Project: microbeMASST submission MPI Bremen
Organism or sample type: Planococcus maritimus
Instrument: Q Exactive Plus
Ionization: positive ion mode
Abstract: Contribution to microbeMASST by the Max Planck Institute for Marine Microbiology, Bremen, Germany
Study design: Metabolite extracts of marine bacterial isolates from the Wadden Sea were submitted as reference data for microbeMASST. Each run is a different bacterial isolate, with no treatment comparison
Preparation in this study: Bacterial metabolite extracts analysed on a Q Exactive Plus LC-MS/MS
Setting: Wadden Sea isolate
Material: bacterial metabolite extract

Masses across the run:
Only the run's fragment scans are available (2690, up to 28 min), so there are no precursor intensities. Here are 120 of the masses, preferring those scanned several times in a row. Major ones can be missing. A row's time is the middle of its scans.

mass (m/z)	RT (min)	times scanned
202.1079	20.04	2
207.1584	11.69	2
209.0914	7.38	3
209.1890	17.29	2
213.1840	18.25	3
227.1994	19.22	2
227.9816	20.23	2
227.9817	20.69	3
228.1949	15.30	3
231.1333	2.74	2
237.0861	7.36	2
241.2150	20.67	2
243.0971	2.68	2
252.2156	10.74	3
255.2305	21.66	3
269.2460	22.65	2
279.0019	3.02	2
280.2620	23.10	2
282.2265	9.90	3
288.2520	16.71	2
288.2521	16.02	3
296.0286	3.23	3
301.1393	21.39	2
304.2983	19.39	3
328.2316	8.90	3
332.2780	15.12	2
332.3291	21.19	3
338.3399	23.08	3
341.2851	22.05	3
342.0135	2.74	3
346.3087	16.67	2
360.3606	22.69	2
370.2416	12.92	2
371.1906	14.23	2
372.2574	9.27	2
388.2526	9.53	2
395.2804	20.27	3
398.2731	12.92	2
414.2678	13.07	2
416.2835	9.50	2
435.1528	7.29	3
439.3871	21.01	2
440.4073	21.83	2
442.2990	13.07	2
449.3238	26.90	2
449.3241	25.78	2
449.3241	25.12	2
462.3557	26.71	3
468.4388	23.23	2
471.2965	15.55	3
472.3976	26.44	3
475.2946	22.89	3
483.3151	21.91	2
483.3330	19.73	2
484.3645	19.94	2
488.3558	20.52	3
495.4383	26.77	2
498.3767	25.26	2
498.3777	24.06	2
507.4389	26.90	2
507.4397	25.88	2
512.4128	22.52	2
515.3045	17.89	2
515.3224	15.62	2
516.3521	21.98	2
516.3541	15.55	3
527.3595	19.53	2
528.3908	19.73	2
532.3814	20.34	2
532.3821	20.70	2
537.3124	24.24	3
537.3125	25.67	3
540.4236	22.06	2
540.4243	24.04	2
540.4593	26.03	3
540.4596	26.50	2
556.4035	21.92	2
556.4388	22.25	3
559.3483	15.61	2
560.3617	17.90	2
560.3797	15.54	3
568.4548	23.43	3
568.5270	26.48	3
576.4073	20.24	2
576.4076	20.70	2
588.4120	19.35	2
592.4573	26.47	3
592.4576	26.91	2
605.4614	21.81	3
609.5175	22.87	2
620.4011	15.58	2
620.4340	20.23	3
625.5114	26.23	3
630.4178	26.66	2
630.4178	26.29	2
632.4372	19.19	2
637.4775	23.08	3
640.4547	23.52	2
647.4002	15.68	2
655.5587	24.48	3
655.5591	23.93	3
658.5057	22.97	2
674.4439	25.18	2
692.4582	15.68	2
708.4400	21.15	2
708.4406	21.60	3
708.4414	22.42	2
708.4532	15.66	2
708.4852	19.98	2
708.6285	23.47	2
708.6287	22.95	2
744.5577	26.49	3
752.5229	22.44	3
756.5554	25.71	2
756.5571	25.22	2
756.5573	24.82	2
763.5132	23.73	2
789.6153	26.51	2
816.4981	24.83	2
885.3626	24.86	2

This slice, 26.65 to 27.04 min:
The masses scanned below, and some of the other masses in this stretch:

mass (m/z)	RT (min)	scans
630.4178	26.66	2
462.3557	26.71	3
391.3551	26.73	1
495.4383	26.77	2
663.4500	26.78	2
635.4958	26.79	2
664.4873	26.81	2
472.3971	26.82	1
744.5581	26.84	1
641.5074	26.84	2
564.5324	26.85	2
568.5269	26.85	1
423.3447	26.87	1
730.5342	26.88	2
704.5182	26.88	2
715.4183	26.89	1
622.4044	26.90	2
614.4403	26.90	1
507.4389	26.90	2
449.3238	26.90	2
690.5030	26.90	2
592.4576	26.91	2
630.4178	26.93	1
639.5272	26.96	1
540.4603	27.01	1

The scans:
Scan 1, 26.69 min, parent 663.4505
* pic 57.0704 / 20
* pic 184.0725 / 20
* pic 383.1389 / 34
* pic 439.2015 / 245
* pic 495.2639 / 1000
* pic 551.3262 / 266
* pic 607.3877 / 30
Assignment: [M+H]+, C42H63O4P, CC(C)(C)c1ccc(OP(=O)(Oc2ccc(C(C)(C)C)cc2C(C)(C)C)Oc2ccc(C(C)(C)C)cc2C(C)(C)C)c(C(C)(C)C)c1, Tris(2,4-di-tert-butylphenyl)phosphate [level 2].
Peak formulas, by exact mass: 383.1389 C22H24O4P+; 439.2015 C26H32O4P+; 495.2639 C30H40O4P+; 551.3262 C34H48O4P+

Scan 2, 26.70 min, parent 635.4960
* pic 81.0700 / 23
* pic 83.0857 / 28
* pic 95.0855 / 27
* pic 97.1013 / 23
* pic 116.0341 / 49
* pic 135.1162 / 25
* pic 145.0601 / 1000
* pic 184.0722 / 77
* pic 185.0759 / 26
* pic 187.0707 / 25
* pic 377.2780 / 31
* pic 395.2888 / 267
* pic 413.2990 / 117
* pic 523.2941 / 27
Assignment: Tentative composition C37H67N2O6+. Confidence 0.55.
Peak formulas, by exact mass: 116.0341 C4H6NO3+; 145.0601 C5H9N2O3+; 395.2888 C22H39N2O4+; 413.2990 C22H41N2O5+

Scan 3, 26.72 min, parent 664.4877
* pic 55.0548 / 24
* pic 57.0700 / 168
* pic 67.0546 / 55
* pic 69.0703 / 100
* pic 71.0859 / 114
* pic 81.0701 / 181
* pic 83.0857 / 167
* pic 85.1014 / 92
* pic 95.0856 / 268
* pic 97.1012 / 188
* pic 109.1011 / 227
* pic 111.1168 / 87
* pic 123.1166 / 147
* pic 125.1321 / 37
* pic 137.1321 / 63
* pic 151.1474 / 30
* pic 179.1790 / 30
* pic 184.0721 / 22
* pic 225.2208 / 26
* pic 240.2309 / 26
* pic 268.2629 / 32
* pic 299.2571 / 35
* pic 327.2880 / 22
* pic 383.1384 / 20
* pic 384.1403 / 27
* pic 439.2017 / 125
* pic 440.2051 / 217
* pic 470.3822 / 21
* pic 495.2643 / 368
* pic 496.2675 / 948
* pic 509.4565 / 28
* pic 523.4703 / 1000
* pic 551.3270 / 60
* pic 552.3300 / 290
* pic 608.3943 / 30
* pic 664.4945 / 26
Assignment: phosphatidylethanolamine; PE 30:0; C35H70NO8P; [M+H]+.
Peak formulas, by exact mass: 57.0700 C4H9+; 67.0546 C5H7+; 69.0703 C5H9+; 71.0859 C5H11+; 81.0701 C6H9+; 83.0857 C6H11+; 85.1014 C6H13+; 95.0856 C7H11+; 97.1012 C7H13+; 109.1011 C8H13+; 111.1168 C8H15+; 123.1166 C9H15+; 137.1321 C10H17+; 523.4703 C33H63O4+; 664.4945 C35H71NO8P+ precursor

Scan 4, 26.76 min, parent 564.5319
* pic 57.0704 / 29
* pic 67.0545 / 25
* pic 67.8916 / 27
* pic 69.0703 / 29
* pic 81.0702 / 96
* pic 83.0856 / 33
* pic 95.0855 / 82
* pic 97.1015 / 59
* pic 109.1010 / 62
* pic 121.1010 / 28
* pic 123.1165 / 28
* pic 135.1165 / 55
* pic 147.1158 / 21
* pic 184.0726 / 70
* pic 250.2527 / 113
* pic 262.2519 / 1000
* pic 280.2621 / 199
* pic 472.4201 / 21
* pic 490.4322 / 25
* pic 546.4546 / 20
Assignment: Likely formula C36H69NO3 ([M+H]+, ion C36H70NO3+). Confidence 0.97.
Peak formulas, by exact mass: 81.0702 C6H9+; 95.0855 C7H11+; 97.1015 C7H13+; 109.1010 C8H13+; 135.1165 C10H15+; 250.2527 C17H32N+; 262.2519 C18H32N+; 280.2621 C18H34NO+

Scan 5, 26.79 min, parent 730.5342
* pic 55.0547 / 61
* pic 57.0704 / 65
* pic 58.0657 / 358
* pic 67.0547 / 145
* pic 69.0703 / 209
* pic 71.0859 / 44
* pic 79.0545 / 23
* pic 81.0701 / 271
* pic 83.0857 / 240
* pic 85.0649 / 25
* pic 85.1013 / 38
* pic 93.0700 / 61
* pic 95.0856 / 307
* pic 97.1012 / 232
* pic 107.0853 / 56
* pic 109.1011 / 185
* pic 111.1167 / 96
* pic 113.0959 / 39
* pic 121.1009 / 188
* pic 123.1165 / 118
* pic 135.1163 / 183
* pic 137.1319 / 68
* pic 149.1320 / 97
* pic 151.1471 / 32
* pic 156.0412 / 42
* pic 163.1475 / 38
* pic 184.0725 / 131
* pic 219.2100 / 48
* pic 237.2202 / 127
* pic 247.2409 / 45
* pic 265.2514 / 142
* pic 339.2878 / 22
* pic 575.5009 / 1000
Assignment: Likely formula C40H76NO8P ([M+H]+, ion C40H77NO8P+). Confidence 0.99.
Ranked candidates for C40H76NO8P [M+H]+: PE-NMe(18:1(11Z)/16:1(9Z)), CCCCCCC=CCCCCCCCCCC(=O)OCC(COP(=O)(O)OCCNC)OC(=O)CCCCCCCC=CCCCCCC 17%; PE-NMe(16:1(9Z)/18:1(9Z)), CCCCCCC=CCCCCCCCC(=O)OCC(COP(=O)(O)OCCNC)OC(=O)CCCCCCCC=CCCCCCCCC 15%; something else 68%
Peak formulas, by exact mass: 55.0547 C4H7+; 57.0704 C4H9+; 58.0657 C3H8N+; 67.0547 C5H7+; 69.0703 C5H9+; 71.0859 C5H11+; 81.0701 C6H9+; 83.0857 C6H11+; 93.0700 C7H9+; 95.0856 C7H11+; 97.1012 C7H13+; 107.0853 C8H11+; 109.1011 C8H13+; 111.1167 C8H15+; 121.1009 C9H13+; 123.1165 C9H15+; 135.1163 C10H15+; 137.1319 C10H17+; 149.1320 C11H17+; 156.0412 C3H11NO4P+; 184.0725 C5H15NO4P+; 219.2100 C16H27+; 237.2202 C16H29O+; 247.2409 C18H31+; 265.2514 C18H33O+; 575.5009 C37H67O4+

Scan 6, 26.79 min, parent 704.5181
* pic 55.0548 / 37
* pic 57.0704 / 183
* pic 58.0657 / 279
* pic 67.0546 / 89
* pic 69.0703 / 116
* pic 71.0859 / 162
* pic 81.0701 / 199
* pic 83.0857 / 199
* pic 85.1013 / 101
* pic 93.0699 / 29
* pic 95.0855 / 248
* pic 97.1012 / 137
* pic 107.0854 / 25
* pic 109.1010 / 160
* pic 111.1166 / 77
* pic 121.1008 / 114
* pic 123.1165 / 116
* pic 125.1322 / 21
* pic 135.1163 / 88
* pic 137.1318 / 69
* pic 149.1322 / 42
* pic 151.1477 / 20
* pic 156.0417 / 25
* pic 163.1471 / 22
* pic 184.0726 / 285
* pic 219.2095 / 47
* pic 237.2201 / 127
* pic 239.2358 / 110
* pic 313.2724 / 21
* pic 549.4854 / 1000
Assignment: Likely formula C38H74NO8P ([M+H]+, ion C38H75NO8P+). Confidence 1.00. Likely class: Glycerophospholipids.
Ranked candidates for C38H74NO8P [M+H]+: CCCCCCC=CCCCCCCCC(=O)OC(COC(=O)CCCCCCCCCCCCCCC)COP(=O)(O)OCCNC 45%; CCCCC=CCCCCCCCC(=O)OC(COC(=O)CCCCCCCCCCCCCCCCC)COP(=O)(O)OCCNC 3%; something else 52%
Peak formulas, by exact mass: 57.0704 C4H9+; 58.0657 C3H8N+; 67.0546 C5H7+; 69.0703 C5H9+; 71.0859 C5H11+; 81.0701 C6H9+; 83.0857 C6H11+; 85.1013 C6H13+; 95.0855 C7H11+; 97.1012 C7H13+; 109.1010 C8H13+; 111.1166 C8H15+; 121.1008 C9H13+; 123.1165 C9H15+; 135.1163 C10H15+; 137.1318 C10H17+; 149.1322 C11H17+; 184.0726 C5H15NO4P+; 219.2095 C16H27+; 237.2201 C16H29O+; 239.2358 C16H31O+; 549.4854 C35H65O4+

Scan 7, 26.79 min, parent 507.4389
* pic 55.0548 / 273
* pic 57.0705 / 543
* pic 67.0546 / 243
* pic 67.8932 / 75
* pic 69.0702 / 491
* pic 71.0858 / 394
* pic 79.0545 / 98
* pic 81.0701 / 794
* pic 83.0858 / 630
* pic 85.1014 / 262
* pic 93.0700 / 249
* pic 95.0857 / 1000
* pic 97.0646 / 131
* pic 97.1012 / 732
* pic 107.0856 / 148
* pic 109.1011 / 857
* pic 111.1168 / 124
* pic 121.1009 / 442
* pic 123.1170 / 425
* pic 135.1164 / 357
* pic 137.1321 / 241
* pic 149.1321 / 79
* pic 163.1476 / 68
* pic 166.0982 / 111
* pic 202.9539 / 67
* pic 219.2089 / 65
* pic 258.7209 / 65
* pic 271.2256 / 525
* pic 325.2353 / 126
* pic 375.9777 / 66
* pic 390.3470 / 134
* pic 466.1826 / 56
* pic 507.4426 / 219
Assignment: Tentative composition C32H59O4+. Possibly formed in the source. Confidence 0.80.
Peak formulas, by exact mass: 55.0548 C4H7+; 57.0705 C4H9+; 67.0546 C5H7+; 69.0702 C5H9+; 71.0858 C5H11+; 79.0545 C6H7+; 81.0701 C6H9+; 83.0858 C6H11+; 85.1014 C6H13+; 93.0700 C7H9+; 95.0857 C7H11+; 97.0646 C6H9O+; 97.1012 C7H13+; 107.0856 C8H11+; 109.1011 C8H13+; 111.1168 C8H15+; 121.1009 C9H13+; 123.1170 C9H15+; 135.1164 C10H15+; 137.1321 C10H17+; 149.1321 C11H17+; 163.1476 C12H19+; 166.0982 C10H14O2+•; 271.2256 C16H31O3+; 507.4426 C32H59O4+ precursor

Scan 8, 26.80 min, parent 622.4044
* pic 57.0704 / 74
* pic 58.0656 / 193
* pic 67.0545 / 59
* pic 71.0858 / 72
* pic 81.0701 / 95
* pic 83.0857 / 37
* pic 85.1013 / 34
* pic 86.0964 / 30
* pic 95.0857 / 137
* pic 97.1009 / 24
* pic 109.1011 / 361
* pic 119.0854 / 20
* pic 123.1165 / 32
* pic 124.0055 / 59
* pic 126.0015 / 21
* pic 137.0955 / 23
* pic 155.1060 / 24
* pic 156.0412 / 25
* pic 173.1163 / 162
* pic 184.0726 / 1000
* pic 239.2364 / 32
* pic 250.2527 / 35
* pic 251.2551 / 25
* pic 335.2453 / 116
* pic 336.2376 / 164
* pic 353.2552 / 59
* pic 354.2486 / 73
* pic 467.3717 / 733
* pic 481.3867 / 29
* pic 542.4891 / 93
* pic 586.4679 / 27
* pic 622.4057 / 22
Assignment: Likely formula C31H60NO9P ([M+H]+, ion C31H61NO9P+). Confidence 0.95.
Ranked candidates for C31H60NO9P [M+H]+: CCCCCCCCCCCCCCCC(=O)OCC(COP(=O)(O)OCCNC)OC(=O)CCCCCCCC=O (in silico) 22%; something else 78%
Peak formulas, by exact mass: 57.0704 C4H9+; 58.0656 C3H8N+; 67.0545 C5H7+; 71.0858 C5H11+; 81.0701 C6H9+; 95.0857 C7H11+; 109.1011 C8H13+; 173.1163 C9H17O3+; 184.0726 C5H15NO4P+; 335.2453 C20H33NO3+•; 336.2376 C16H34NO6+; 467.3717 C28H51O5+; 622.4057 C31H61NO9P+ precursor

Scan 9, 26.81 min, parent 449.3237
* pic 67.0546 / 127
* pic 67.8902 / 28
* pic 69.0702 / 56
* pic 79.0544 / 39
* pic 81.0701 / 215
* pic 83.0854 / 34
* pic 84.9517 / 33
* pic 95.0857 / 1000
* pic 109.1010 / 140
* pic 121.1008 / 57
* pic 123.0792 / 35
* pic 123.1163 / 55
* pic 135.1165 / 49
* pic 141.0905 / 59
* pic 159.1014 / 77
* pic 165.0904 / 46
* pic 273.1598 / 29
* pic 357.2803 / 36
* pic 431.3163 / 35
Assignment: Tentative composition C27H45O5+. Confidence 0.64.
Peak formulas, by exact mass: 67.0546 C5H7+; 69.0702 C5H9+; 81.0701 C6H9+; 95.0857 C7H11+; 109.1010 C8H13+; 121.1008 C9H13+; 123.1163 C9H15+; 135.1165 C10H15+; 141.0905 C8H13O2+; 159.1014 C8H15O3+; 165.0904 C10H13O2+

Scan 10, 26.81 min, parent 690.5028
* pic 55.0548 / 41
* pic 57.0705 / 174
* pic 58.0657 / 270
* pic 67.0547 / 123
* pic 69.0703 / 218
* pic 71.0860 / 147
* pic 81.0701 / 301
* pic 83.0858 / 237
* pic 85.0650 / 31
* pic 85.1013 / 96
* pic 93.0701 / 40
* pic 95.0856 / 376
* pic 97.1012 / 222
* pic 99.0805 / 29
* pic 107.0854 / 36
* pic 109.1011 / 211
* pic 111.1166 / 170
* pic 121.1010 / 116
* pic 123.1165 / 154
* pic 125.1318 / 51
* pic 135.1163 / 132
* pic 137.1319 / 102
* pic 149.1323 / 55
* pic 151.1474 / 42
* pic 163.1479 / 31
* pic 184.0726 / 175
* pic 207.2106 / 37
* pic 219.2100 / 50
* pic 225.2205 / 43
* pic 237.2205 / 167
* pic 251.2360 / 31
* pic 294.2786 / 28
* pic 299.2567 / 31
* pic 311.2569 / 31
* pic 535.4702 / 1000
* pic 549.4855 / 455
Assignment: Composition C37H73NO8P+; not identified further. Confidence 1.00. Likely class: Glycerophospholipids.
Peak formulas, by exact mass: 55.0548 C4H7+; 57.0705 C4H9+; 58.0657 C3H8N+; 67.0547 C5H7+; 69.0703 C5H9+; 71.0860 C5H11+; 81.0701 C6H9+; 83.0858 C6H11+; 85.1013 C6H13+; 95.0856 C7H11+; 97.1012 C7H13+; 109.1011 C8H13+; 111.1166 C8H15+; 121.1010 C9H13+; 123.1165 C9H15+; 125.1318 C9H17+; 135.1163 C10H15+; 137.1319 C10H17+; 149.1323 C11H17+; 151.1474 C11H19+; 184.0726 C5H15NO4P+; 219.2100 C16H27+; 225.2205 C15H29O+; 237.2205 C16H29O+; 535.4702 C34H63O4+; 549.4855 C35H65O4+

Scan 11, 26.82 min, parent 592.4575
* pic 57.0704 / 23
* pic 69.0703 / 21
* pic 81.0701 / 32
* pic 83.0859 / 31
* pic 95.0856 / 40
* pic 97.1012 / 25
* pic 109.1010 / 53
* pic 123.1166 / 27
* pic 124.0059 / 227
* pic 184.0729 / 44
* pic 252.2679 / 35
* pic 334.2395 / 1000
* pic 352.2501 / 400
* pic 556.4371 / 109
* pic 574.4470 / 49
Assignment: Likely formula C32H65NO6S ([M+H]+, ion C32H66NO6S+). Confidence 0.96.
Ranked candidates for C32H65NO6S [M+H]+: CC(C)CCCCCCCCCCCC(O)C(CS(=O)(=O)O)NC(=O)C(O)CCCCCCCCCCC(C)C 23%; CCCCCCCCCCCCCCC(O)C(CS(=O)(=O)O)NC(=O)C(O)CCCCCCCCCCCCC 3%; something else 74%
Peak formulas, by exact mass: 109.1010 C8H13+; 124.0059 C2H6NO3S+; 334.2395 C17H36NO3S+; 352.2501 C17H38NO4S+; 556.4371 C32H62NO4S+; 574.4470 C32H64NO5S+

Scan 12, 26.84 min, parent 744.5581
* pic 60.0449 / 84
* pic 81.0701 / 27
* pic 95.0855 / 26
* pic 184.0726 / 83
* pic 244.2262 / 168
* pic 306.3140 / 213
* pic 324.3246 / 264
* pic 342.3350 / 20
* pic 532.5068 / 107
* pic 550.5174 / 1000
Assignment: Likely formula C41H77NO10 ([M+H]+, ion C41H78NO10+). Confidence 0.92.
Peak formulas, by exact mass: 60.0449 C2H6NO+; 244.2262 C14H30NO2+; 306.3140 C21H40N+; 324.3246 C21H42NO+; 532.5068 C35H66NO2+; 550.5174 C35H68NO3+

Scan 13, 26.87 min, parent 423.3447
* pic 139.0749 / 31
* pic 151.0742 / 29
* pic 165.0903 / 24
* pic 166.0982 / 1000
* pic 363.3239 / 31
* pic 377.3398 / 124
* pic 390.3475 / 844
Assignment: Tentative composition C26H47O4+. Confidence 0.61.
Peak formulas, by exact mass: 166.0982 C10H14O2+•; 377.3398 C25H45O2+

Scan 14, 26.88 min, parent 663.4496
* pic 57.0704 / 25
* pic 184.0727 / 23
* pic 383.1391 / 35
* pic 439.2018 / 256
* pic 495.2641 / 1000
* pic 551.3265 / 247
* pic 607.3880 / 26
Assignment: [M+H]+, C42H63O4P, CC(C)(C)c1ccc(OP(=O)(Oc2ccc(C(C)(C)C)cc2C(C)(C)C)Oc2ccc(C(C)(C)C)cc2C(C)(C)C)c(C(C)(C)C)c1, Tris(2,4-di-tert-butylphenyl)phosphate [level 2].
Peak formulas, by exact mass: 383.1391 C22H24O4P+; 439.2018 C26H32O4P+; 495.2641 C30H40O4P+; 551.3265 C34H48O4P+; 607.3880 C38H56O4P+

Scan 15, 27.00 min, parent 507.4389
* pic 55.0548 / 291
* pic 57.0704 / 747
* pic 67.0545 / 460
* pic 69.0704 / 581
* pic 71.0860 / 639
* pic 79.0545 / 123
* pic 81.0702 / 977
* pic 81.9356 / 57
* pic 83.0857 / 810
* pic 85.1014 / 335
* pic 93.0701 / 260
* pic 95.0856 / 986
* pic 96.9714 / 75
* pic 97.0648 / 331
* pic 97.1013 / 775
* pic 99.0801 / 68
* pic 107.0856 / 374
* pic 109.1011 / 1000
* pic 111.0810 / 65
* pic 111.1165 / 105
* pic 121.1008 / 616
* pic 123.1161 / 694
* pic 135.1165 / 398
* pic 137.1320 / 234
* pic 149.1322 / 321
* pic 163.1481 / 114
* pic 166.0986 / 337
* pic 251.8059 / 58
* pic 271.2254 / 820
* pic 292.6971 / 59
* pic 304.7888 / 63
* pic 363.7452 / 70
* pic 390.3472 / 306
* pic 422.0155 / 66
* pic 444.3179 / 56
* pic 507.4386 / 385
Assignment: Tentative composition C32H59O4+. Possibly formed in the source. Confidence 0.75.
Peak formulas, by exact mass: 55.0548 C4H7+; 57.0704 C4H9+; 67.0545 C5H7+; 69.0704 C5H9+; 71.0860 C5H11+; 79.0545 C6H7+; 81.0702 C6H9+; 83.0857 C6H11+; 85.1014 C6H13+; 93.0701 C7H9+; 95.0856 C7H11+; 97.0648 C6H9O+; 97.1013 C7H13+; 99.0801 C6H11O+; 107.0856 C8H11+; 109.1011 C8H13+; 111.0810 C7H11O+; 111.1165 C8H15+; 121.1008 C9H13+; 123.1161 C9H15+; 135.1165 C10H15+; 137.1320 C10H17+; 149.1322 C11H17+; 163.1481 C12H19+; 166.0986 C10H14O2+•; 271.2254 C16H31O3+; 390.3472 C26H46O2+•; 507.4386 C32H59O4+ precursor

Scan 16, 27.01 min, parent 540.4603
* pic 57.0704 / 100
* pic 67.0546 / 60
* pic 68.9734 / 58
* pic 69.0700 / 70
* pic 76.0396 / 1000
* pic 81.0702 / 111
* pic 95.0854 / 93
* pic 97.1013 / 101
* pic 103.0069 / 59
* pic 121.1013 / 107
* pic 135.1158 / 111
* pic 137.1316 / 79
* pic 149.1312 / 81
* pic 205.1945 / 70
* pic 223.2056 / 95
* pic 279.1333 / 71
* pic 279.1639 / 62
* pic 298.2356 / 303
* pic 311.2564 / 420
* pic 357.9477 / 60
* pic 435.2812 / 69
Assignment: Likely formula C32H61NO5 ([M+H]+, ion C32H62NO5+). Confidence 0.97.
Ranked candidates for C32H61NO5 [M+H]+: CC(C)CCCCCCCCCCCC(=O)OC(CCCCCCCCCC(C)C)CC(=O)NCC(=O)O 21%; 2-(8-pentadecanoyloxypentadecanoylamino)acetic acid, CCCCCCCCCCCCCCC(=O)OC(CCCCCCC)CCCCCCC(=O)NCC(=O)O 15%; something else 64%
Peak formulas, by exact mass: 57.0704 C4H9+; 67.0546 C5H7+; 69.0700 C5H9+; 76.0396 C2H6NO2+; 81.0702 C6H9+; 95.0854 C7H11+; 97.1013 C7H13+; 121.1013 C9H13+; 135.1158 C10H15+; 137.1316 C10H17+; 205.1945 C15H25+; 223.2056 C15H27O+

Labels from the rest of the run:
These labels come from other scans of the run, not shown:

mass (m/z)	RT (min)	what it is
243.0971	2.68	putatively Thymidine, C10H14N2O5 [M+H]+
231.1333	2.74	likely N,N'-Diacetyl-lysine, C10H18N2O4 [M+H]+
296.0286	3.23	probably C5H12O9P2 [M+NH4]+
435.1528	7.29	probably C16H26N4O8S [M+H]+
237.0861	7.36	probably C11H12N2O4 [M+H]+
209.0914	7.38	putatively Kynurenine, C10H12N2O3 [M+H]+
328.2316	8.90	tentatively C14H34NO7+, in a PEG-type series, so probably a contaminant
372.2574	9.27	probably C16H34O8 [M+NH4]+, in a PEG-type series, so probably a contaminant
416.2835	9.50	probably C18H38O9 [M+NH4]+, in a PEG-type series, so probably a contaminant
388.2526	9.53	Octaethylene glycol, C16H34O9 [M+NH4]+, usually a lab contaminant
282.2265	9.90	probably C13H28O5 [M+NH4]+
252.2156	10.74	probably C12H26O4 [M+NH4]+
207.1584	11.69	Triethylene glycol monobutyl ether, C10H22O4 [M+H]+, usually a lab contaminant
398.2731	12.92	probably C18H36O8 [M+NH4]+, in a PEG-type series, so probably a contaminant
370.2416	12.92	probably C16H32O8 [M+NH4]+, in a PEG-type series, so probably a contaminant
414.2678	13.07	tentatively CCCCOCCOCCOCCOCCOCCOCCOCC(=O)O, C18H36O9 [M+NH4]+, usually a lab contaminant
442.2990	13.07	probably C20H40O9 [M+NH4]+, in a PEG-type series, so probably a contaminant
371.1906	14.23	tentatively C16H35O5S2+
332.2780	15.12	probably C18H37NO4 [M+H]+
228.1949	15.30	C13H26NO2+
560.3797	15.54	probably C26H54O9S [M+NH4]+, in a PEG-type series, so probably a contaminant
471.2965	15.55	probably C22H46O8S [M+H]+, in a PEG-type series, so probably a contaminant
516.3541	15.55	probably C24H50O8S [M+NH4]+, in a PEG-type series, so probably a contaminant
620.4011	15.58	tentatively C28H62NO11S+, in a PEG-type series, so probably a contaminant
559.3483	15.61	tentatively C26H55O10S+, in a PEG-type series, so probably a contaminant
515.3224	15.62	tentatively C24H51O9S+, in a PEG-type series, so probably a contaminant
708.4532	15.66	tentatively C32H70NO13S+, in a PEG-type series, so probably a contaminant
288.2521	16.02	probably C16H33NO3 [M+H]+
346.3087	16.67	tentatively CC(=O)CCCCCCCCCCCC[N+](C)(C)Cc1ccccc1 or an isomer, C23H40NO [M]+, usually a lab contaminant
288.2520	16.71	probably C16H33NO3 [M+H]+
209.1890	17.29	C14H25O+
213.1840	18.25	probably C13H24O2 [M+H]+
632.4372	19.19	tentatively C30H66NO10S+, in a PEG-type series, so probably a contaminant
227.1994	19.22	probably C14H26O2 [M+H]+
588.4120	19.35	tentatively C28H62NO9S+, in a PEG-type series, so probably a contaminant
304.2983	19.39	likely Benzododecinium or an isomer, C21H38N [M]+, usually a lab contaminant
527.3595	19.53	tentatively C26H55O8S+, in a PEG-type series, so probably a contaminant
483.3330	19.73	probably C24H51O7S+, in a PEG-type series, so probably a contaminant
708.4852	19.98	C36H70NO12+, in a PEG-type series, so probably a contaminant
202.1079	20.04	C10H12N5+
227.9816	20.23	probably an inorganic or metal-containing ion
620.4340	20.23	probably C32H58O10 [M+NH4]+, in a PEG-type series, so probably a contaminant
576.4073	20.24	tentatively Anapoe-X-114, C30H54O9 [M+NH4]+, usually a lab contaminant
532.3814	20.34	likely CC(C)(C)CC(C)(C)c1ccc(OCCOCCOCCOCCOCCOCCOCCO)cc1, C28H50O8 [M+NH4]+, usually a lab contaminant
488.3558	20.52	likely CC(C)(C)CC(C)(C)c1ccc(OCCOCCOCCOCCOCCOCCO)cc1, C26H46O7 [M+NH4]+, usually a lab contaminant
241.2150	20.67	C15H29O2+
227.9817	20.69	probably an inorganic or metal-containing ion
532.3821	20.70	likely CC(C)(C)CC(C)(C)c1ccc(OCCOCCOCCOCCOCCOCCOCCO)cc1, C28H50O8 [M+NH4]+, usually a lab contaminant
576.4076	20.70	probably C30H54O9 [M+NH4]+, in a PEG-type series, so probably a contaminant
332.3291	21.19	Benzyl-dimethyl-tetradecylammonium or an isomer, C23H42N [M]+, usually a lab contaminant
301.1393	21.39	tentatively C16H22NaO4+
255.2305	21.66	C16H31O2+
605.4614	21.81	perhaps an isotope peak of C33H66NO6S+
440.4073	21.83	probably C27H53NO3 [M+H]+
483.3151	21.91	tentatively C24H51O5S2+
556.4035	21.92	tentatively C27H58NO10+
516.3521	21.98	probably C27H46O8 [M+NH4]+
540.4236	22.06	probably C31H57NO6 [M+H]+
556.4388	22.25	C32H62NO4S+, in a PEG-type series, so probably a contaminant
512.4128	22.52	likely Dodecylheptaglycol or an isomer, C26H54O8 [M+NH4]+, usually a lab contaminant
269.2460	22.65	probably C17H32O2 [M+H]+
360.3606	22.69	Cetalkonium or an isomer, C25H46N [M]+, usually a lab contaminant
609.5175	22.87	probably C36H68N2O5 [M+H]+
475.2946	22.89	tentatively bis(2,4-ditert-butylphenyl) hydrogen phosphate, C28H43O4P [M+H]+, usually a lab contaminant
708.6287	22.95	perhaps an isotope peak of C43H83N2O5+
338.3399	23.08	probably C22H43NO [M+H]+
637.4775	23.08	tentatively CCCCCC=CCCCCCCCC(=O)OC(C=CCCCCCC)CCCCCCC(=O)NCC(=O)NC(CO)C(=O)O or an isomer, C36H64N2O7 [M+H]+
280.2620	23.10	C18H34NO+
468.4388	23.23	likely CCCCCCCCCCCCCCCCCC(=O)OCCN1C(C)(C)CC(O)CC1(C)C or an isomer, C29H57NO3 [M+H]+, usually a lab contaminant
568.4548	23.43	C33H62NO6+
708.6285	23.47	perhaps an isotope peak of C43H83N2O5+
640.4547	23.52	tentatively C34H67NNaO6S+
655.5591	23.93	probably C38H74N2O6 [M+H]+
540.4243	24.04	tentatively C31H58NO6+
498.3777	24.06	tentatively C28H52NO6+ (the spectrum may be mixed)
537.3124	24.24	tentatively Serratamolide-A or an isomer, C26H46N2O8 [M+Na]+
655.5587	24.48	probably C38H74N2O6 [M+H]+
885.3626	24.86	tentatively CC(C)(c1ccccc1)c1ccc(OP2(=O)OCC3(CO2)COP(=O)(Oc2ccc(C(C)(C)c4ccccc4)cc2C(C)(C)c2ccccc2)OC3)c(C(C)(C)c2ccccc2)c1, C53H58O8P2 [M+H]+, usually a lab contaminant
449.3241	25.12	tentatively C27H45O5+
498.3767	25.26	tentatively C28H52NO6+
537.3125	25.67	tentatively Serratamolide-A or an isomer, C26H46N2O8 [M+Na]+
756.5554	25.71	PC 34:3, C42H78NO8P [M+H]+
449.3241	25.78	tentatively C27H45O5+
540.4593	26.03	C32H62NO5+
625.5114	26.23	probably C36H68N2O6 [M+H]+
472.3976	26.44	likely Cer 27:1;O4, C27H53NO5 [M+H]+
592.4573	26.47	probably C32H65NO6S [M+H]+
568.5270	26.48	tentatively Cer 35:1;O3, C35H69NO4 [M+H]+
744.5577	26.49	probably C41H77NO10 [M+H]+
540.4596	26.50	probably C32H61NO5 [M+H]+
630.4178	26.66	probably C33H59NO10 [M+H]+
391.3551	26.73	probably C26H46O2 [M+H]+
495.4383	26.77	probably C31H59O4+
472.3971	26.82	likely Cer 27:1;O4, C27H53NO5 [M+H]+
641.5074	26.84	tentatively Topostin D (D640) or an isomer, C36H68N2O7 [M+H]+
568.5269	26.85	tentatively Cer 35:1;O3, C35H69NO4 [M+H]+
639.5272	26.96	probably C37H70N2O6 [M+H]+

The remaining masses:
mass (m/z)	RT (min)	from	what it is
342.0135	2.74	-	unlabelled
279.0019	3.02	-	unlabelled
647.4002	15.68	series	likely an ethoxylated polymer, in a series 44.026 Da apart in neutral mass
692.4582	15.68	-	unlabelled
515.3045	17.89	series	likely an ethoxylated polymer, in a series 44.026 Da apart in neutral mass
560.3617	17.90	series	likely an ethoxylated polymer, in a series 44.026 Da apart in neutral mass
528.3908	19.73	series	likely an ethoxylated polymer, in a series 44.026 Da apart in neutral mass
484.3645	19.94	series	likely an ethoxylated polymer, in a series 44.026 Da apart in neutral mass
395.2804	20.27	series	likely an ethoxylated polymer, in a series 44.026 Da apart in neutral mass
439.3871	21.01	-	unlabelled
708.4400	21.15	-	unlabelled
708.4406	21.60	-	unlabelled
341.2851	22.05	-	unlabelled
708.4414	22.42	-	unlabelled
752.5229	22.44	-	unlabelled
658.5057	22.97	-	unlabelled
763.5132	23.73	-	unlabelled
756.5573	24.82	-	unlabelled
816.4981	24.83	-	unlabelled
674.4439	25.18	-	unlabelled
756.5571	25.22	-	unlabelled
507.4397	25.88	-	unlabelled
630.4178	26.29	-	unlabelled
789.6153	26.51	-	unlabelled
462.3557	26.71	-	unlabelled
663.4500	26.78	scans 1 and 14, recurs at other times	putatively Tris(2,4-di-tert-butylphenyl)phosphate, C42H63O4P [M+H]+, usually a lab contaminant (perhaps background, or a peak's tail)
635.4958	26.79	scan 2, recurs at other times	tentatively C37H67N2O6+ (perhaps background, or a peak's tail)
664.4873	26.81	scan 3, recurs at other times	PE 30:0, C35H70NO8P [M+H]+ (perhaps background, or a peak's tail)
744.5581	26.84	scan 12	probably C41H77NO10 [M+H]+
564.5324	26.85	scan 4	probably C36H69NO3 [M+H]+
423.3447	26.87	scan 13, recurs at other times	tentatively C26H47O4+ (perhaps background, or a peak's tail)
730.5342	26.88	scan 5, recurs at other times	probably C40H76NO8P [M+H]+ (perhaps background, or a peak's tail)
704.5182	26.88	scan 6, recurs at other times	probably C38H74NO8P [M+H]+ (perhaps background, or a peak's tail)
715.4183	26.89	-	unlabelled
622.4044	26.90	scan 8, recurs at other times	probably C31H60NO9P [M+H]+ (perhaps background, or a peak's tail)
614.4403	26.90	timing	probably [M+Na]+ of the molecule that gives 592.4576 (C32H65NO6S)
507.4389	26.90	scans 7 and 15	tentatively C32H59O4+
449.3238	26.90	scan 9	tentatively C27H45O5+
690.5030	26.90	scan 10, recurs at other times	C37H73NO8P+ (perhaps background, or a peak's tail)
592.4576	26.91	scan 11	probably C32H65NO6S [M+H]+
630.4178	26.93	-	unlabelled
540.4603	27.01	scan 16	probably C32H61NO5 [M+H]+

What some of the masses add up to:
- At 26.91 min, 2 masses probably come from one molecule, C32H65NO6S: 592.4576 [M+H]+ and 614.4403 [M+Na]+.